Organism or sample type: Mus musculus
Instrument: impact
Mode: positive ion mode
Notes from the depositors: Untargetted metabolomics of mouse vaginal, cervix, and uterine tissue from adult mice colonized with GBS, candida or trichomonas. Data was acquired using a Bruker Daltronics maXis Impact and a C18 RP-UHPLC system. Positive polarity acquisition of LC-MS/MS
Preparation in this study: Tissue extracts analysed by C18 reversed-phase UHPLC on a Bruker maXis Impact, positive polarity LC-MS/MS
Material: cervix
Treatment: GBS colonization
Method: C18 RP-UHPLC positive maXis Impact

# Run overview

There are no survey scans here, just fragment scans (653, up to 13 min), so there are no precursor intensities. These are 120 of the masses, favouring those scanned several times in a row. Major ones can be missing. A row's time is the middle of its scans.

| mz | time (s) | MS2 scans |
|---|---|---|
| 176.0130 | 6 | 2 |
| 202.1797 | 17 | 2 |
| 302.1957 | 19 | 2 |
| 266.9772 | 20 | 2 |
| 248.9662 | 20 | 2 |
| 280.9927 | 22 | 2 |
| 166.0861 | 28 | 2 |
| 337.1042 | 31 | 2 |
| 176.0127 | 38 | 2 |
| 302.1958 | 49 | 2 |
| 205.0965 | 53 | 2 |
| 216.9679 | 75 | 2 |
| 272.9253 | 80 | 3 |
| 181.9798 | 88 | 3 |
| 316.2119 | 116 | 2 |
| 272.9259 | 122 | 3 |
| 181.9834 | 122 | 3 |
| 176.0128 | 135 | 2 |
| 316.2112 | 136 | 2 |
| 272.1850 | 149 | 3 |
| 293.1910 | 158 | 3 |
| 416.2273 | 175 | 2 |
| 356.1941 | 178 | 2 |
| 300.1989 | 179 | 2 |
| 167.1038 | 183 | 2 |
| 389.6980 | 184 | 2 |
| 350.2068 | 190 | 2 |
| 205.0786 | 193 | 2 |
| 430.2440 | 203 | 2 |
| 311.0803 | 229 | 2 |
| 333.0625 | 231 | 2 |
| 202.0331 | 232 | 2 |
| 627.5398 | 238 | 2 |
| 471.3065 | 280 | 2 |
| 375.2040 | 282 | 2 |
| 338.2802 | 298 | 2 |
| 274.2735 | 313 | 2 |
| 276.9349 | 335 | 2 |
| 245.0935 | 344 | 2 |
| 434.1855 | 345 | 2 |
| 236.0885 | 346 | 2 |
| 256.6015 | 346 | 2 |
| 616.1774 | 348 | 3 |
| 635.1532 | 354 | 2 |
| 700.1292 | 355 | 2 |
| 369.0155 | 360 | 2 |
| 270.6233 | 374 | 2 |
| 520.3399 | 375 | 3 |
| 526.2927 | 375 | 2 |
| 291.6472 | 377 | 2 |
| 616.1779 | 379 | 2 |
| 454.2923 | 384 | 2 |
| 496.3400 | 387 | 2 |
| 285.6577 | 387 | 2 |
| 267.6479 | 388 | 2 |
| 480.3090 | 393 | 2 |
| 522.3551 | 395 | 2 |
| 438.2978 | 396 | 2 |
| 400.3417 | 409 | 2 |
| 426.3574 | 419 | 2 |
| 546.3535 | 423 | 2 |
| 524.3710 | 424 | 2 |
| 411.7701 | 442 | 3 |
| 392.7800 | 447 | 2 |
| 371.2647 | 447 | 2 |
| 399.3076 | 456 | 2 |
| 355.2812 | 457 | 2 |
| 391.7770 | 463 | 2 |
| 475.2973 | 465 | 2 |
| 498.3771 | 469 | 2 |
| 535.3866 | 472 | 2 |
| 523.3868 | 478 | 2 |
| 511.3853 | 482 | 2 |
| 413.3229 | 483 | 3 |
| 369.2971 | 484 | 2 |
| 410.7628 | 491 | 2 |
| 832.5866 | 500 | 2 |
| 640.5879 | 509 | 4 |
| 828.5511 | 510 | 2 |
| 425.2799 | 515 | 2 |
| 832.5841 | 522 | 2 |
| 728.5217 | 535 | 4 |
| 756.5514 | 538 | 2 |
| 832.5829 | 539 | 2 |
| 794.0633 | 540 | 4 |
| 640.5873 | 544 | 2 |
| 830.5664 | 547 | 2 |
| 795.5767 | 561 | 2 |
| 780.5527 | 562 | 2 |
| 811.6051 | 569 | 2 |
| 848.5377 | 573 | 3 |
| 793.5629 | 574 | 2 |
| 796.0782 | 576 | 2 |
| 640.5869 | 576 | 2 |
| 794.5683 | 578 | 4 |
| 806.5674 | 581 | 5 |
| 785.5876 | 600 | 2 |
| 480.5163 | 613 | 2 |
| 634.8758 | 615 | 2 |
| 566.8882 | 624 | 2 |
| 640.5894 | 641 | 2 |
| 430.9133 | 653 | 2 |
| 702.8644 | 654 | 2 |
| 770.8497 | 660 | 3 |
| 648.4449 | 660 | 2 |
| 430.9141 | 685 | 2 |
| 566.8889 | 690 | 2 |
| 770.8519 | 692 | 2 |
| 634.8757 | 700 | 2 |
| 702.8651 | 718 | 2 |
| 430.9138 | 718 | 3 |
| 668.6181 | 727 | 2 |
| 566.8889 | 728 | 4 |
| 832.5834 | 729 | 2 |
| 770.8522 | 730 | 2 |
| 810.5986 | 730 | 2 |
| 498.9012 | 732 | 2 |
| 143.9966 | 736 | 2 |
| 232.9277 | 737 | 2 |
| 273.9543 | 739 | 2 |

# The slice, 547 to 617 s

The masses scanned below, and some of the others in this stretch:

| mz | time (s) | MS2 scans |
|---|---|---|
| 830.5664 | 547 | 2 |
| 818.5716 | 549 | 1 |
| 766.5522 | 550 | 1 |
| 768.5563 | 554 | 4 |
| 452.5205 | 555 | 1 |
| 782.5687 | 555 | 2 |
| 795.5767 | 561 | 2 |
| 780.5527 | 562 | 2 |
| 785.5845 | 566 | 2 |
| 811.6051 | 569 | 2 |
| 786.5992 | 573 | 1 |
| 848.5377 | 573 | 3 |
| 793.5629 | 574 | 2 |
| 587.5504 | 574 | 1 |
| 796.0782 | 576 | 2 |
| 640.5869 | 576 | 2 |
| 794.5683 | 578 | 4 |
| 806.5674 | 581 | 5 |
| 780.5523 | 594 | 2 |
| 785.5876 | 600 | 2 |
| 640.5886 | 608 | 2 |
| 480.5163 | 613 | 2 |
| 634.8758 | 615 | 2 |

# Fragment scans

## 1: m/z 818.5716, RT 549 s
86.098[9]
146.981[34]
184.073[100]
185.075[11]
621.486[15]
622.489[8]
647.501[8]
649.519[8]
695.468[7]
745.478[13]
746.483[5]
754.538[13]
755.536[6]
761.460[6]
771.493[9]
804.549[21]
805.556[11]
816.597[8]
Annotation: Ion formula probably C47H81NO8P+.
Annotated peaks:
  m/z 184.073 C5H15NO4P+
  m/z 695.468 C39H68O8P+
  m/z 745.478 C43H70O8P+ loss of C4H11N
  m/z 754.538 C42H77NO8P+ loss of C5H4
  m/z 755.536 C46H76O6P+ loss of CH5NO2
  m/z 804.549 C46H79NO8P+ loss of CH2
  m/z 805.556 C46H80NO8P+•

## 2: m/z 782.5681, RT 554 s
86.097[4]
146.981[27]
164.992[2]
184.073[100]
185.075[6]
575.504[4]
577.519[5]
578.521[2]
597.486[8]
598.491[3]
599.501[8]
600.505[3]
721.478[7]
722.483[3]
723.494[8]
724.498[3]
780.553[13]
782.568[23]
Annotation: Ion formula probably C44H81NO8P+. Class: Glycerophospholipids.
Annotated peaks:
  m/z 184.073 C5H15NO4P+
  m/z 575.504 C37H67O4+
  m/z 577.519 C37H69O4+
  m/z 599.501 C39H67O4+
  m/z 723.494 C41H72O8P+ loss of C3H9N
  m/z 782.568 C44H81NO8P+ precursor

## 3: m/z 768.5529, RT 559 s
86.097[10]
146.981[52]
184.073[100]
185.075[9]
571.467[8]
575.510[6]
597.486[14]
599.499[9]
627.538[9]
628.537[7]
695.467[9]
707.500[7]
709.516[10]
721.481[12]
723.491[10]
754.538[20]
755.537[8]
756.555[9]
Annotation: Ion formula probably C43H79NO8P+. A better scan would help confirm this.
Annotated peaks:
  m/z 86.097 C5H12N+
  m/z 184.073 C5H15NO4P+
  m/z 627.538 C41H71O4+
  m/z 695.467 C39H68O8P+ loss of C4H11N
  m/z 707.500 C41H72O7P+ loss of C2H7NO
  m/z 709.516 C41H74O7P+ loss of C2H5NO
  m/z 723.491 C41H72O8P+ loss of C2H7N
  m/z 754.538 C42H77NO8P+ loss of CH2

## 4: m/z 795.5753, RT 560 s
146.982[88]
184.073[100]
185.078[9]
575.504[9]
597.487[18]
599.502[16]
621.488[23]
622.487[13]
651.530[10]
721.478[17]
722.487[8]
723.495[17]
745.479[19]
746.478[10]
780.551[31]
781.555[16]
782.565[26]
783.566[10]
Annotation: Ion formula probably C45H81NO8P+.

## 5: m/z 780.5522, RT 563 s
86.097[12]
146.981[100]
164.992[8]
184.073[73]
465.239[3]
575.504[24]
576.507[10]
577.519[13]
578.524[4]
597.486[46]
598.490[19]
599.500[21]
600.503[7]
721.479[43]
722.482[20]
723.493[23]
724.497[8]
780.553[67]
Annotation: A weak lead: PC 34:2, C42H80NO8P, [M+Na]+.
Annotated peaks:
  m/z 86.097 C5H12N+
  m/z 146.981 C2H5NaO4P+
  m/z 164.992 C2H7NaO5P+
  m/z 721.479 C39H71NaO8P+ loss of C3H9N
  m/z 723.493 C39H73NaO8P+ loss of C3H7N
  m/z 780.553 C42H80NNaO8P+ precursor

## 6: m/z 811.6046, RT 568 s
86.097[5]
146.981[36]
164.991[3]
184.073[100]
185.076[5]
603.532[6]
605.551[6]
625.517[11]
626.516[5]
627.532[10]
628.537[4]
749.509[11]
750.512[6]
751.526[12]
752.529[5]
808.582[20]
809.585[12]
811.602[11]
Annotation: A weak lead: PC 38:4, C46H84NO8P, [M+H]+. The selected precursor is its M+1 isotope peak.

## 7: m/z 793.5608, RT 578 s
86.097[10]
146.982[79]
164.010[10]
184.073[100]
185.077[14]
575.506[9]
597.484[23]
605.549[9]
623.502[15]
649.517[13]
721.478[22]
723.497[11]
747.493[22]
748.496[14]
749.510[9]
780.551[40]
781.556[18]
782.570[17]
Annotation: Ion formula probably C45H79NO8P+.

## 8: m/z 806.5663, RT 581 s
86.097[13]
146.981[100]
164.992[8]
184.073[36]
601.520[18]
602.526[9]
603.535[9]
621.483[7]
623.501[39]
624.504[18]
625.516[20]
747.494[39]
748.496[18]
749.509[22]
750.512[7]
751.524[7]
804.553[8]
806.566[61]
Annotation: Ion formula probably C44H82NNaO8P+. Class: Glycerophospholipids.
Annotated peaks:
  m/z 86.097 C5H12N+
  m/z 146.981 C2H5NaO4P+
  m/z 164.992 C2H7NaO5P+
  m/z 747.494 C41H73NaO8P+ loss of C3H9N
  m/z 749.509 C41H75NaO8P+ loss of C3H7N
  m/z 806.566 C44H82NNaO8P+ precursor

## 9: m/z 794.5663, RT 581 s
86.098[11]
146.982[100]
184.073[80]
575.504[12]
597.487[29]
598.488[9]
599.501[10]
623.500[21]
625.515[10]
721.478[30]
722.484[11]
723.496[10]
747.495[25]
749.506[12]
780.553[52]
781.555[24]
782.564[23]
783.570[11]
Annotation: Ion formula C45H81NO8P+; adduct and structure open. Class: Glycerophospholipids.
Annotated peaks:
  m/z 184.073 C5H15NO4P+
  m/z 575.504 C37H67O4+
  m/z 599.501 C39H67O4+
  m/z 721.478 C41H70O8P+ loss of C4H11N
  m/z 723.496 C41H72O8P+ loss of C4H9N
  m/z 749.506 C43H74O8P+ loss of C2H7N
  m/z 780.553 C44H79NO8P+ loss of CH2

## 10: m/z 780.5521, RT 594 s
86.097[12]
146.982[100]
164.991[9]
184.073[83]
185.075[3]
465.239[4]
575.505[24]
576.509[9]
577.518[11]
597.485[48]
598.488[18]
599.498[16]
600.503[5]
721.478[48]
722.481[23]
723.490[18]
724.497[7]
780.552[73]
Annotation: A weak lead: PC 34:2, C42H80NO8P, [M+Na]+.
Annotated peaks:
  m/z 86.097 C5H12N+
  m/z 146.982 C2H5NaO4P+
  m/z 164.991 C2H7NaO5P+
  m/z 721.478 C39H71NaO8P+ loss of C3H9N
  m/z 723.490 C39H73NaO8P+ loss of C3H7N
  m/z 780.552 C42H80NNaO8P+ precursor

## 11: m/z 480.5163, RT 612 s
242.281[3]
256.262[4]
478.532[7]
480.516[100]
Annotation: Ion formula probably C32H66NO+.

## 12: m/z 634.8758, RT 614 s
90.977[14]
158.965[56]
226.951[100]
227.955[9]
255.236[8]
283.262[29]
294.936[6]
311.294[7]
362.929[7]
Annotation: Likely salt cluster ion.

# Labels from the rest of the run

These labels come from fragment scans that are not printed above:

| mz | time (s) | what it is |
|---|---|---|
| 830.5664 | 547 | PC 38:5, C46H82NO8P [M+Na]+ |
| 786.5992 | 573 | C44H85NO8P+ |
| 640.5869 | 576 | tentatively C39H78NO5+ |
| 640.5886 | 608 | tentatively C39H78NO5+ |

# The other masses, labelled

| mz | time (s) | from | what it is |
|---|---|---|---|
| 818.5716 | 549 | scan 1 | tentatively C47H81NO8P+ |
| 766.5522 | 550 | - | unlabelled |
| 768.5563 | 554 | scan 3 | tentatively C43H79NO8P+ |
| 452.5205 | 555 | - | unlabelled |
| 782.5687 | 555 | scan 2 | tentatively C44H81NO8P+ |
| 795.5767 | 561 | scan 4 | perhaps an isotope peak of C45H81NO8P+ |
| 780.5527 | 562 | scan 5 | tentatively PC 34:2, C42H80NO8P [M+Na]+ |
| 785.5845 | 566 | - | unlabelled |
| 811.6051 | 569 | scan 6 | perhaps an isotope peak of C46H85NO8P+ |
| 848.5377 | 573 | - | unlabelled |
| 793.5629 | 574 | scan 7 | perhaps an isotope peak of C45H79NO8P+ |
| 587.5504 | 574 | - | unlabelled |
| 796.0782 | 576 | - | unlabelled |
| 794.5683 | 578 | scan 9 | C45H81NO8P+ |
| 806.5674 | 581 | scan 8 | tentatively C44H82NNaO8P+ |
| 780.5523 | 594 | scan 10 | tentatively PC 34:2, C42H80NO8P [M+Na]+ |
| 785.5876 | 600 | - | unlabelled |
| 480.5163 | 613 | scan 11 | tentatively C32H66NO+ |
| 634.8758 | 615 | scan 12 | probably a salt cluster ion |